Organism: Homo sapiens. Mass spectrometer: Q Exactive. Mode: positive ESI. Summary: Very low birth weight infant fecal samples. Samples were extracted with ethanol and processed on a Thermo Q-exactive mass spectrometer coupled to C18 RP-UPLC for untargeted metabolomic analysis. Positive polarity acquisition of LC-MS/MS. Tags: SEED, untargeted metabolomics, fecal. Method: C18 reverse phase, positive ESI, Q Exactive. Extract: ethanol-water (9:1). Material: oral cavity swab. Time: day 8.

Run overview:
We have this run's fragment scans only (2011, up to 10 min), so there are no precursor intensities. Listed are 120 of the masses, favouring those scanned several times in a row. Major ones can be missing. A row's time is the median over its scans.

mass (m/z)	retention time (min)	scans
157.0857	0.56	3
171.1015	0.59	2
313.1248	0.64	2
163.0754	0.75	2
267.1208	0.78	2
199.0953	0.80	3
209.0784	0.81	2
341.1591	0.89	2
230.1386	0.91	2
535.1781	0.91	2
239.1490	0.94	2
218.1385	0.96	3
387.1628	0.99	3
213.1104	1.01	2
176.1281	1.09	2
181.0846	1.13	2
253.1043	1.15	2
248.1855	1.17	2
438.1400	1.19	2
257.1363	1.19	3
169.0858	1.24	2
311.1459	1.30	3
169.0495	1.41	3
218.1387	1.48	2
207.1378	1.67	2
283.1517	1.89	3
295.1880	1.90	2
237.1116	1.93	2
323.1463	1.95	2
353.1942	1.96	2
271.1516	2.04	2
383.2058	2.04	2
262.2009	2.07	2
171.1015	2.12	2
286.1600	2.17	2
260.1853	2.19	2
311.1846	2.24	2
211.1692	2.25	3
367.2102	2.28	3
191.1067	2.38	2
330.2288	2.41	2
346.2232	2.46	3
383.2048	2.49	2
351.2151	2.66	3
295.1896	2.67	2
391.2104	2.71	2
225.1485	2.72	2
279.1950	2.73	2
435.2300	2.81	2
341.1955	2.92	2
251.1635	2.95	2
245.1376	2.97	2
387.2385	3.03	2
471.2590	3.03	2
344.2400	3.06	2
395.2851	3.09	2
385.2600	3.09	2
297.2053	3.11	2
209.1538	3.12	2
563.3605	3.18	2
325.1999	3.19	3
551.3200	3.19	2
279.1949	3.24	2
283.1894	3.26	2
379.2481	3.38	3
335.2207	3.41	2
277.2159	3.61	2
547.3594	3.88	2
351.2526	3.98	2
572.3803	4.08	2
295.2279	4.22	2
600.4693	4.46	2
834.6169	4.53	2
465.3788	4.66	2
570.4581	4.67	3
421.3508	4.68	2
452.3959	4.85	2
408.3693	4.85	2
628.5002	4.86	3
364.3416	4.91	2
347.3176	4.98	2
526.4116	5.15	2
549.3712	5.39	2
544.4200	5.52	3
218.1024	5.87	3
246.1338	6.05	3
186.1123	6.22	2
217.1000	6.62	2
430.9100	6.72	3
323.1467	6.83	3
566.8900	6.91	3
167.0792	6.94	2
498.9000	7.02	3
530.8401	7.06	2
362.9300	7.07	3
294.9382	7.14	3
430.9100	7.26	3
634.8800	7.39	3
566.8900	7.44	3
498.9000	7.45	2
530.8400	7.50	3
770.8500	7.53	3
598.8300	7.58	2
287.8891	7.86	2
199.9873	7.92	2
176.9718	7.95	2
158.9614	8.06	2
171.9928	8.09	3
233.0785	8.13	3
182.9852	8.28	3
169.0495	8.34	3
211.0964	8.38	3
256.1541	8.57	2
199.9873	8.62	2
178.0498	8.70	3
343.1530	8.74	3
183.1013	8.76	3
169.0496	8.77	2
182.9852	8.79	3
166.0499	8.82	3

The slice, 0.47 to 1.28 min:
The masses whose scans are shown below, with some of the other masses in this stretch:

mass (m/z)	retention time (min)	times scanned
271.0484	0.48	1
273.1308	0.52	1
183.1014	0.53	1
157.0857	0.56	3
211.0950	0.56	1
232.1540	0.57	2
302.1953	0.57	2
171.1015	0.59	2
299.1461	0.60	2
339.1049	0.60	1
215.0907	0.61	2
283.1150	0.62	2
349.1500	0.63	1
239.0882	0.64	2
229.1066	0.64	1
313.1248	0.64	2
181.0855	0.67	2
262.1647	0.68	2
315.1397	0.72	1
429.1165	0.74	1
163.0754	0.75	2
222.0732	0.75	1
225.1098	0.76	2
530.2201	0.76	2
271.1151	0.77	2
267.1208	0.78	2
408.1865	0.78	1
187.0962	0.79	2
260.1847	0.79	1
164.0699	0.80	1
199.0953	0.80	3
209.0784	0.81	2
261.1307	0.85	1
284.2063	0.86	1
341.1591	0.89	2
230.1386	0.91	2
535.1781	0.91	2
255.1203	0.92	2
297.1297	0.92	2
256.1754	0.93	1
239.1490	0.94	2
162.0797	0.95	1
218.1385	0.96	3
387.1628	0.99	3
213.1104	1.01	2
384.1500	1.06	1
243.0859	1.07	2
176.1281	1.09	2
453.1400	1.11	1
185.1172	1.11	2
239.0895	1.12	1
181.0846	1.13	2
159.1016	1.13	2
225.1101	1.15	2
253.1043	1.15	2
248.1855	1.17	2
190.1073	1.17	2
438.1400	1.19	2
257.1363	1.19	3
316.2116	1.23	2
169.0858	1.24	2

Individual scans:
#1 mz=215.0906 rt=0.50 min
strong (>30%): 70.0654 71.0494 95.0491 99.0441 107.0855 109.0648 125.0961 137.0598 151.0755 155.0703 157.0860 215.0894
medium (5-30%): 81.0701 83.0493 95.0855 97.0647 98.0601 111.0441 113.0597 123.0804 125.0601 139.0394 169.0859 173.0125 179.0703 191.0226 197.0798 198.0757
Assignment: Neutral losses: H2O to 197.0798, 2 H2O to 179.0703, C2H4O2 to 155.0703, CH2O2 + H2O to 151.0755. By mass alone: 139.0394 C7H7O3+, 125.0601 C7H9O2+, 107.0855 C8H11+, 95.0855 C7H11+, 83.0493 C5H7O+, 81.0701 C6H9+, 71.0494 C4H7O+, 70.0654 C4H8N+. No formula scored well. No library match.

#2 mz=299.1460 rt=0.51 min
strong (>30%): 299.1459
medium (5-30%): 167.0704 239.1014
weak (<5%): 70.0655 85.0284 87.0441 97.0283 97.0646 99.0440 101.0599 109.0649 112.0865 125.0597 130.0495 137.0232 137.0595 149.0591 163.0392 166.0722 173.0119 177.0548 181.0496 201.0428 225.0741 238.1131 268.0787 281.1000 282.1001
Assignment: By mass alone: 112.0865 C5H10N3+, 109.0649 C7H9O+, 101.0599 C5H9O2+, 87.0441 C4H7O2+, 85.0284 C4H5O2+, 70.0655 C4H8N+. No formula scored well. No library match.

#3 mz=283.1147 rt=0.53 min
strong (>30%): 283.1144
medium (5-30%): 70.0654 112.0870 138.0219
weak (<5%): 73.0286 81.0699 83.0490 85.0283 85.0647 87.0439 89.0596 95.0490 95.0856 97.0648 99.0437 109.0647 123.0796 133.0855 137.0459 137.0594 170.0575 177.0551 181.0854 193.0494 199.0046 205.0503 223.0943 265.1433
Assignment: Neutral losses: C2H4O2 to 223.0943. By mass alone: 95.0856 C7H11+, 89.0596 C4H9O2+, 87.0439 C4H7O2+, 85.0283 C4H5O2+, 81.0699 C6H9+, 73.0286 C3H5O2+, 70.0654 C4H8N+. No formula scored well. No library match.

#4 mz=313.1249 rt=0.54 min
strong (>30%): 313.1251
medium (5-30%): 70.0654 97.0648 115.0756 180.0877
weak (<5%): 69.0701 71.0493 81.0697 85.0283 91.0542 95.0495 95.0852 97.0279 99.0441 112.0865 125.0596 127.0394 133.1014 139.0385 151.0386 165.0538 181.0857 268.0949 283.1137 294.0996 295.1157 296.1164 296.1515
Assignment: Neutral losses: H2O to 295.1157, CH2O to 283.1137. By mass alone: 127.0394 C6H7O3+, 115.0756 C6H11O2+, 112.0865 C5H10N3+, 95.0852 C7H11+, 95.0495 C6H7O+, 91.0542 C7H7+, 85.0283 C4H5O2+, 81.0697 C6H9+, 71.0493 C4H7O+, 70.0654 C4H8N+, 69.0701 C5H9+. Ranked ion formulas (unconfirmed): C11H17N6O5+, score 0.31. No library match.

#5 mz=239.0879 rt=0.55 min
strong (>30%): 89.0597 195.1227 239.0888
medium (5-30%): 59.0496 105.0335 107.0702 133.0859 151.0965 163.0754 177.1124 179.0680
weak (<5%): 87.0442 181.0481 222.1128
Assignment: Ion formula probably C10H16NaO5+. This scan alone may not settle the call.
Peak assignments:
59.0496 C3H7O+ loss of C7H9NaO4
87.0442 C4H7O2+ loss of C6H9NaO3
89.0597 C4H9O2+ loss of C6H7NaO3
105.0335 C7H5O+
107.0702 C4H11O3+ loss of C6H5NaO2
151.0965 C6H15O4+ loss of C4HNaO
163.0754 C10H11O2+
179.0680 C8H12NaO3+ loss of C2H4O2
239.0888 C10H16NaO5+ precursor

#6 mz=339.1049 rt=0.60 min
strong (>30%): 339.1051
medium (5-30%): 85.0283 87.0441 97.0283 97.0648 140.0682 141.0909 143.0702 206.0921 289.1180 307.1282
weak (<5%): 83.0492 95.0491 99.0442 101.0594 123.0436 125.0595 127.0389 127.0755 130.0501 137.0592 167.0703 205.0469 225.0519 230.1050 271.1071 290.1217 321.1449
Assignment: Ion formula probably C14H20NaO8+. This scan alone may not settle the call.
Peak assignments:
83.0492 C5H7O+
85.0283 C4H5O2+
87.0441 C4H7O2+
95.0491 C6H7O+
97.0283 C5H5O2+
97.0648 C6H9O+
99.0442 C5H7O2+
101.0594 C5H9O2+
123.0436 C7H7O2+
125.0595 C7H9O2+
127.0389 C6H7O3+
127.0755 C7H11O2+
137.0592 C8H9O2+
141.0909 C8H13O2+ loss of C6H7NaO6
143.0702 C7H11O3+ loss of C7H9NaO5
167.0703 C9H11O3+ loss of C5H9NaO5
205.0469 C9H10NaO4+ loss of C5H10O4
339.1051 C14H20NaO8+ precursor

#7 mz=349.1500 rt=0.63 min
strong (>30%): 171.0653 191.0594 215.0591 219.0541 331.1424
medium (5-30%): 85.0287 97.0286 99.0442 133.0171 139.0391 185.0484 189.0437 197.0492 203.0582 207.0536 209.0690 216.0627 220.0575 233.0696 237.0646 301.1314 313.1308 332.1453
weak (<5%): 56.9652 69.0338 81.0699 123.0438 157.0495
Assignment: By mass alone: 139.0391 C7H7O3+, 99.0442 C5H7O2+, 97.0286 C5H5O2+, 85.0287 C4H5O2+. No formula scored well. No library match.

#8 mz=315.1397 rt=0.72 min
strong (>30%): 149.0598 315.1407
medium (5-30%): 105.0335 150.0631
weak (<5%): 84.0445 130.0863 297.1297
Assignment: Ranked ion formulas (unconfirmed): C10H23N2O9+, score 0.20. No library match.

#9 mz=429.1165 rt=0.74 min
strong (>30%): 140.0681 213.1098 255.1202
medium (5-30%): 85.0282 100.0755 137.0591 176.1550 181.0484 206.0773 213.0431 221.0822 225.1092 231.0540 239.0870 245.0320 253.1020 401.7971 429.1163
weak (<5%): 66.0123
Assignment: Ion formula probably C17H26KO10+. Another ion of the same compound would help confirm this. Much of the strong signal is not assigned to this ion.

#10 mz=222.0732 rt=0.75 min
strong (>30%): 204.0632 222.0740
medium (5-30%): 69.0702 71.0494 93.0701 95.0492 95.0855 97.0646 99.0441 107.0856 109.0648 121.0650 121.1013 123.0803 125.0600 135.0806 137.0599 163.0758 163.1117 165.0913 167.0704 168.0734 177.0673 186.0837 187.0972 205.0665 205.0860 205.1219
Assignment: C9H13NNaO4+; most likely C9H13NO4 as [M+Na]+. No structure assigned. This scan alone may not settle the call.
Peak assignments:
69.0702 C5H9+ loss of C4H4NNaO4
71.0494 C4H7O+ loss of C5H6NNaO3
93.0701 C7H9+ loss of C2H4NNaO4
95.0492 C6H7O+ loss of C3H6NNaO3
95.0855 C7H11+ loss of C2H2NNaO4
97.0646 C6H9O+ loss of C3H4NNaO3
99.0441 C5H7O2+ loss of C4H6NNaO2
107.0856 C8H11+ loss of CH2NNaO4
109.0648 C7H9O+ loss of C2H4NNaO3
121.0650 C8H9O+ loss of CH4NNaO3
125.0600 C7H9O2+ loss of C2H4NNaO2
137.0599 C8H9O2+ loss of CH4NNaO2
167.0704 C9H11O3+ loss of H2NNaO
204.0632 C9H11NNaO3+ loss of H2O
222.0740 C9H13NNaO4+ precursor

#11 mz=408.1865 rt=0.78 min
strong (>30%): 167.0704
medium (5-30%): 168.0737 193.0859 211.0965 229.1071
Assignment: Tentatively COc1cc(CC(O)CO)cc(OC)c1OC1OC(CO)C(O)C(O)C1O or a related isomer (C17H26O10, [M+NH4]+).
Peak assignments:
167.0704 C9H11O3+
193.0859 C11H13O3+
211.0965 C11H15O4+ loss of C6H15NO6
229.1071 C11H17O5+ loss of C6H13NO5

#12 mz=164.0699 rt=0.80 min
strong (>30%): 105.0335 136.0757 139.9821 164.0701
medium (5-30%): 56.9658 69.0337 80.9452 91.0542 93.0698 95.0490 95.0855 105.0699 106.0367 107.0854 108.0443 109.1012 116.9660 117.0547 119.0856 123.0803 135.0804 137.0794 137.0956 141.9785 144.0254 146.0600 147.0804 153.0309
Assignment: C9H10NO2+; most likely C9H9NO2 as [M+H]+. No structure assigned. This scan alone may not settle the call.
Peak assignments:
69.0337 C4H5O+ loss of C5H5NO
91.0542 C7H7+ loss of C2H3NO2
93.0698 C7H9+ loss of C2HNO2
95.0490 C6H7O+ loss of C3H3NO
105.0335 C7H5O+ loss of C2H5NO
105.0699 C8H9+ loss of CHNO2
108.0443 C6H6NO+ loss of C3H4O
136.0757 C8H10NO+ loss of CO
146.0600 C9H8NO+ loss of H2O
164.0701 C9H10NO2+ precursor

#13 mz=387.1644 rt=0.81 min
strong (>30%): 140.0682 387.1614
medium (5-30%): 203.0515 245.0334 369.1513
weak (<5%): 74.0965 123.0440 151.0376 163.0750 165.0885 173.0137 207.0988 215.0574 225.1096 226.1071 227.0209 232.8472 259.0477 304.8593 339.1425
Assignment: Ion formula probably C16H28NaO9+. This scan alone may not settle the call.

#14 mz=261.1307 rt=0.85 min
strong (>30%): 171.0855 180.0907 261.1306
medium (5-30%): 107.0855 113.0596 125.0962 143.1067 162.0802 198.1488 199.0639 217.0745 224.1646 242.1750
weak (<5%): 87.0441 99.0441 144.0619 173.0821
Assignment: Ion formula C10H22NaO6+; adduct and structure open. Another ion of the same compound would help confirm this.

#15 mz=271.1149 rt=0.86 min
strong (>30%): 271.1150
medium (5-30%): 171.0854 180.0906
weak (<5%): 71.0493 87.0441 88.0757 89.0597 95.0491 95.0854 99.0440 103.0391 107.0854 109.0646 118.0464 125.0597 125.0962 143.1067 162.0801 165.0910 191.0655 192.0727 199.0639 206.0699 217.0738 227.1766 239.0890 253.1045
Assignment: C11H20NaO6+; most likely C11H20O6 as [M+Na]+. No structure assigned.

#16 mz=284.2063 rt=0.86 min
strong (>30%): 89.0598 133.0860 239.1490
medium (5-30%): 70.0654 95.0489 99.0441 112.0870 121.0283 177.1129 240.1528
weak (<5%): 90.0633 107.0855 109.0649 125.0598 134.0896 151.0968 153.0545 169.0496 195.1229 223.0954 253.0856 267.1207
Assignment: [M+NH4]+ of C12H26O6; best candidate, uncertain: 3,6,9,12,15-Pentaoxaheptadecan-1-ol, CCOCCOCCOCCOCCOCCO. Class: Organooxygen compounds.
Peak assignments:
89.0598 C4H9O2+
95.0489 C6H7O+
99.0441 C5H7O2+
239.1490 C10H23O6+ loss of C2H7N
Chance of each structure for C12H26O6 [M+NH4]+:
3,6,9,12,15-Pentaoxaheptadecan-1-ol, CCOCCOCCOCCOCCOCCO, p=52%
not listed, p=48%

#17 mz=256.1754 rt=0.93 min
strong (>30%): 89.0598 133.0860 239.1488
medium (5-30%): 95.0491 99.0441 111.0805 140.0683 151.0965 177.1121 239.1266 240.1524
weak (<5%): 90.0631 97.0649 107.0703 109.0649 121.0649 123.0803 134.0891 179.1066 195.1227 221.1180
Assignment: Likely pentaethylene glycol, OCCOCCOCCOCCOCCO (C10H22O6, [M+NH4]+). Class: Organooxygen compounds.
Peak assignments:
89.0598 C4H9O2+ (piece *CCOCCO)
95.0491 C6H7O+
97.0649 C6H9O+
99.0441 C5H7O2+
109.0649 C7H9O+
111.0805 C7H11O+
121.0649 C8H9O+
151.0965 C6H15O4+ (piece *OCCOCCOCCO)
177.1121 C8H17O4+ (piece *CCOCCOCCOCCO)
239.1488 C10H23O6+ loss of NH3
Chance of each structure for C10H22O6 [M+NH4]+:
pentaethylene glycol, OCCOCCOCCOCCOCCO, p=79%
not listed, p=21%

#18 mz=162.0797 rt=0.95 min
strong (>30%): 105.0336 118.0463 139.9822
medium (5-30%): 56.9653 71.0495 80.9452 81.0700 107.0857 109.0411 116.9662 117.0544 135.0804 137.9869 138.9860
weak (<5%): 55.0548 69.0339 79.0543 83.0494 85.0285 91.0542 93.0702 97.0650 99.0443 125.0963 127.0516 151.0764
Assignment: By mass alone: 81.0700 C6H9+. No formula scored well. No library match.

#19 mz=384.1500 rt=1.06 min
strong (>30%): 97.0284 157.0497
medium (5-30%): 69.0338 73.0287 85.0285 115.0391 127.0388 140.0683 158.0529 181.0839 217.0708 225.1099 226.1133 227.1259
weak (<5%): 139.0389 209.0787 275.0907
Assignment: C14H26NO11+; most likely C14H22O11 as [M+NH4]+. No structure assigned.
Peak assignments:
69.0338 C4H5O+
73.0287 C3H5O2+
85.0285 C4H5O2+
97.0284 C5H5O2+
115.0391 C5H7O3+
127.0388 C6H7O3+
157.0497 C7H9O4+
217.0708 C9H13O6+ loss of C5H13NO5

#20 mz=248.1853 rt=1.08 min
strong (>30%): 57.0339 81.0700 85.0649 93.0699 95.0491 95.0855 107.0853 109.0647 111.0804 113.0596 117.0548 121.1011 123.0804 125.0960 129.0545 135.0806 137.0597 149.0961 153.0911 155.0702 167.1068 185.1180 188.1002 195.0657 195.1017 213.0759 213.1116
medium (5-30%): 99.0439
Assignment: Ion formula C12H26NO4+; adduct and structure open.
Peak assignments:
57.0339 C3H5O+ loss of C9H21NO3
81.0700 C6H9+
85.0649 C5H9O+ loss of C7H17NO3
93.0699 C7H9+
95.0491 C6H7O+
95.0855 C7H11+
99.0439 C5H7O2+
107.0853 C8H11+
109.0647 C7H9O+
111.0804 C7H11O+
113.0596 C6H9O2+
117.0548 C5H9O3+ loss of C7H17NO
129.0545 C6H9O3+
153.0911 C9H13O2+
167.1068 C10H15O2+
185.1180 C10H17O3+

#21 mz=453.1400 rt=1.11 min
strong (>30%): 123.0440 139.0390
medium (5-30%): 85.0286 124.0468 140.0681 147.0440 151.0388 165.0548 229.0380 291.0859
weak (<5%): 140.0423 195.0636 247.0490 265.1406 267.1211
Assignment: C21H25O11+; most likely C21H24O11 as [M+H]+. No structure assigned. Class: Flavonoids.
Peak assignments:
85.0286 C4H5O2+
123.0440 C7H7O2+
139.0390 C7H7O3+
147.0440 C9H7O2+
151.0388 C8H7O3+
165.0548 C9H9O3+
291.0859 C15H15O6+ loss of C6H10O5
Chance of each structure for C21H24O11 [M+H]+:
Catechin 7-O-glucopyranoside, OCC1OC(Oc2cc(O)c3c(c2)OC(c2ccc(O)c(O)c2)C(O)C3)C(O)C(O)C1O, p=50%
Catechin-5-O-glucoside, OCC1OC(Oc2cc(O)cc3c2CC(O)C(c2ccc(O)c(O)c2)O3)C(O)C(O)C1O, p=17%
Catechin 4'-O-glucopyranoside, OCC1OC(Oc2ccc(C3Oc4cc(O)cc(O)c4CC3O)cc2O)C(O)C(O)C1O, p=7%
Catechin 3'-glucoside, OCC1OC(Oc2cc(C3Oc4cc(O)cc(O)c4CC3O)ccc2O)C(O)C(O)C1O, p=5%
not listed, p=21%

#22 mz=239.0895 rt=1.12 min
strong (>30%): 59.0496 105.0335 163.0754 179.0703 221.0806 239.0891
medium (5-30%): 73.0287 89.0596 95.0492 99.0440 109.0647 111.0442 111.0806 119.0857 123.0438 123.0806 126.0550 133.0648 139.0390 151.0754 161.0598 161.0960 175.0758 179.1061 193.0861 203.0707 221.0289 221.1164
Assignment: Ion formula C10H16NaO5+; adduct and structure open. Another ion of the same compound would help confirm this.
Peak assignments:
59.0496 C3H7O+ loss of C7H9NaO4
73.0287 C3H5O2+ loss of C7H11NaO3
89.0596 C4H9O2+ loss of C6H7NaO3
95.0492 C6H7O+ loss of C4H9NaO4
99.0440 C5H7O2+ loss of C5H9NaO3
105.0335 C7H5O+
109.0647 C7H9O+ loss of C3H7NaO4
111.0442 C6H7O2+ loss of C4H9NaO3
111.0806 C7H11O+ loss of C3H5NaO4
119.0857 C9H11+
123.0438 C7H7O2+
133.0648 C9H9O+
139.0390 C7H7O3+
151.0754 C9H11O2+
161.0598 C10H9O2+
163.0754 C10H11O2+
179.0703 C10H11O3+
239.0891 C10H16NaO5+ precursor

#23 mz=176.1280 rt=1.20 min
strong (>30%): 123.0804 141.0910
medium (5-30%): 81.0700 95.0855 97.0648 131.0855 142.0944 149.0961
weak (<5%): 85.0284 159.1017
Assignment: C8H18NO3+; most likely C8H14O3 as [M+NH4]+. No structure assigned.
Peak assignments:
81.0700 C6H9+
85.0284 C4H5O2+
95.0855 C7H11+
97.0648 C6H9O+
141.0910 C8H13O2+ loss of H2O + NH3

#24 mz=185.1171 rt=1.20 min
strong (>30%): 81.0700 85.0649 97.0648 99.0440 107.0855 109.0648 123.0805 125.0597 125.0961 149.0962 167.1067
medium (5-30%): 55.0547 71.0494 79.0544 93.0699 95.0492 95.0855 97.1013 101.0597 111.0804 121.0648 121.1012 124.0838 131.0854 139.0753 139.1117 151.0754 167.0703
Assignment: Ion formula C10H17O3+; adduct and structure open.
Peak assignments:
55.0547 C4H7+ loss of C6H10O3
71.0494 C4H7O+ loss of C6H10O2
79.0544 C6H7+ loss of C4H10O3
81.0700 C6H9+ loss of C4H8O3
85.0649 C5H9O+ loss of C5H8O2
93.0699 C7H9+ loss of C3H8O3
95.0492 C6H7O+ loss of C4H10O2
95.0855 C7H11+ loss of C3H6O3
97.0648 C6H9O+ loss of C4H8O2
97.1013 C7H13+ loss of C3H4O3
99.0440 C5H7O2+ loss of C5H10O
101.0597 C5H9O2+ loss of C5H8O
107.0855 C8H11+ loss of C2H6O3
109.0648 C7H9O+ loss of C3H8O2
111.0804 C7H11O+ loss of C3H6O2
121.0648 C8H9O+
125.0597 C7H9O2+ loss of C3H8O
131.0854 C10H11+ loss of 3 H2O
139.0753 C8H11O2+ loss of C2H6O
139.1117 C9H15O+ loss of CH2O2
151.0754 C9H11O2+
167.1067 C10H15O2+ loss of H2O

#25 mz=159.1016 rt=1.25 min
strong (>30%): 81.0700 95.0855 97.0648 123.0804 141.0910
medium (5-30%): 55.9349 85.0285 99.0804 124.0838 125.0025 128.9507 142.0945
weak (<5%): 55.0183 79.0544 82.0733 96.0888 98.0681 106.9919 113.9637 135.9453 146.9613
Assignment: Appears at about the same time as scan 23, and the two masses fit one molecule, C8H14O3, as [M+NH4]+ there and [M+H]+ here. That would make the ion C8H15O3+.
Peak assignments:
81.0700 C6H9+ loss of C2H6O3
85.0285 C4H5O2+ loss of C4H10O
95.0855 C7H11+ loss of CH2O2 + H2O
97.0648 C6H9O+ loss of C2H6O2
99.0804 C6H11O+ loss of C2H4O2
141.0910 C8H13O2+ loss of H2O
Chance of each structure for C8H14O3 [M+H]+:
7-keto-n-caprylic acid, CC(=O)CCCCCC(=O)O, p=10%
not listed, p=90%

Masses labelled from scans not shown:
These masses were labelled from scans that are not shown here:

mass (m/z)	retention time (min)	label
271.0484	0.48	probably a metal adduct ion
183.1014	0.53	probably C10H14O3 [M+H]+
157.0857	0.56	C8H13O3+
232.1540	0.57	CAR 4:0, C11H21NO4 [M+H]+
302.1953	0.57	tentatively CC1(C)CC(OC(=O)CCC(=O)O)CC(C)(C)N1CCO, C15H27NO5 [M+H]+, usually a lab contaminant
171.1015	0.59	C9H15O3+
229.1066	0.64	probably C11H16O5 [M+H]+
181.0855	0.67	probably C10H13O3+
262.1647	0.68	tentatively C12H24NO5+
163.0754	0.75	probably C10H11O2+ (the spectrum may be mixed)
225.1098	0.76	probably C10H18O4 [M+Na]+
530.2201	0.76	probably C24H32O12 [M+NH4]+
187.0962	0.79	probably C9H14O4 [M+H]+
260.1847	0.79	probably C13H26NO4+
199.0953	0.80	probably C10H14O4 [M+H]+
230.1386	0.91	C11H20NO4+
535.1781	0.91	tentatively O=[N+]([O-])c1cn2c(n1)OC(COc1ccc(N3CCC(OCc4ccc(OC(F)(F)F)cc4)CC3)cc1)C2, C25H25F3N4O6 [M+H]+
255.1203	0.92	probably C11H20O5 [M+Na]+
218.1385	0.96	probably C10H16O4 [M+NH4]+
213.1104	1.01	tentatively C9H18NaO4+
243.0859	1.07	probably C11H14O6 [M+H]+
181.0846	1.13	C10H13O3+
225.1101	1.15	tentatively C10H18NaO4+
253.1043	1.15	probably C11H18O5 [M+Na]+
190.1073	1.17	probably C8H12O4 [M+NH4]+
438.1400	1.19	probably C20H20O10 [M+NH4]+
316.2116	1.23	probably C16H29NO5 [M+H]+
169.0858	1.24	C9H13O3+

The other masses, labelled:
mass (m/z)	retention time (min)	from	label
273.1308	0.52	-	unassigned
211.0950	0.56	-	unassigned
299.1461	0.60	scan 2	unassigned
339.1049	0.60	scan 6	tentatively C14H20NaO8+
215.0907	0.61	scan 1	unassigned
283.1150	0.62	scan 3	unassigned
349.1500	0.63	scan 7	unassigned
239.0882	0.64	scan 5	tentatively C10H16NaO5+
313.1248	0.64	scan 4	unassigned
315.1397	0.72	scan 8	unassigned
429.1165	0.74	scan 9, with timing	probably [M+K]+ of the molecule that gives 408.1865 (tentatively COc1cc(CC(O)CO)cc(OC)c1OC1OC(CO)C(O)C(O)C1O or an isomer)
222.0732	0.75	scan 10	probably C9H13NO4 [M+Na]+
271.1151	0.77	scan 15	probably C11H20O6 [M+Na]+
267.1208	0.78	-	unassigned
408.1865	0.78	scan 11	tentatively COc1cc(CC(O)CO)cc(OC)c1OC1OC(CO)C(O)C(O)C1O or an isomer, C17H26O10 [M+NH4]+
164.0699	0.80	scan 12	probably C9H9NO2 [M+H]+
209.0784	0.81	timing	probably [M+Na]+ of the molecule that gives 187.0962 (C9H14O4)
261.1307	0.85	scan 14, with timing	probably [M+Na]+ of the molecule that gives 256.1754 (likely pentaethylene glycol), usually a lab contaminant
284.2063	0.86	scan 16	tentatively 3,6,9,12,15-Pentaoxaheptadecan-1-ol, C12H26O6 [M+NH4]+, usually a lab contaminant
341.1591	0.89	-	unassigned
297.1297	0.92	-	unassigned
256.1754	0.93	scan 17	likely pentaethylene glycol, C10H22O6 [M+NH4]+, usually a lab contaminant
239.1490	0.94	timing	probably [M+H]+ of the molecule that gives 256.1754 (likely pentaethylene glycol), usually a lab contaminant
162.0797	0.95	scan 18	unassigned
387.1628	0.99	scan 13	tentatively C16H28NaO9+
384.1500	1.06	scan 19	probably C14H22O11 [M+NH4]+
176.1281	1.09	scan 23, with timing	probably [M+NH4]+ of the molecule that gives 159.1016 (C8H14O3)
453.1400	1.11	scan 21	probably C21H24O11 [M+H]+
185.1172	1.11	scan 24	C10H17O3+
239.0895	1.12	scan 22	probably C10H16NaO5+
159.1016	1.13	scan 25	probably C8H14O3 [M+H]+
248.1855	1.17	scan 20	C12H26NO4+
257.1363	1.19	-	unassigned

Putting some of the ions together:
- At 0.78 min, 2 masses probably come from one molecule, tentatively COc1cc(CC(O)CO)cc(OC)c1OC1OC(CO)C(O)C(O)C1O or an isomer (C17H26O10): 408.1865 [M+NH4]+ and 429.1165 [M+K]+.
- At 0.79 min, 2 masses probably come from one molecule, C9H14O4: 187.0962 [M+H]+ and 209.0784 [M+Na]+.
- At 0.93 min, 3 masses probably come from one molecule, likely pentaethylene glycol (C10H22O6), usually a lab contaminant: 256.1754 [M+NH4]+, 239.1490 [M+H]+ and 261.1307 [M+Na]+.
- At 1.13 min, 2 masses probably come from one molecule, C8H14O3: 159.1016 [M+H]+ and 176.1281 [M+NH4]+.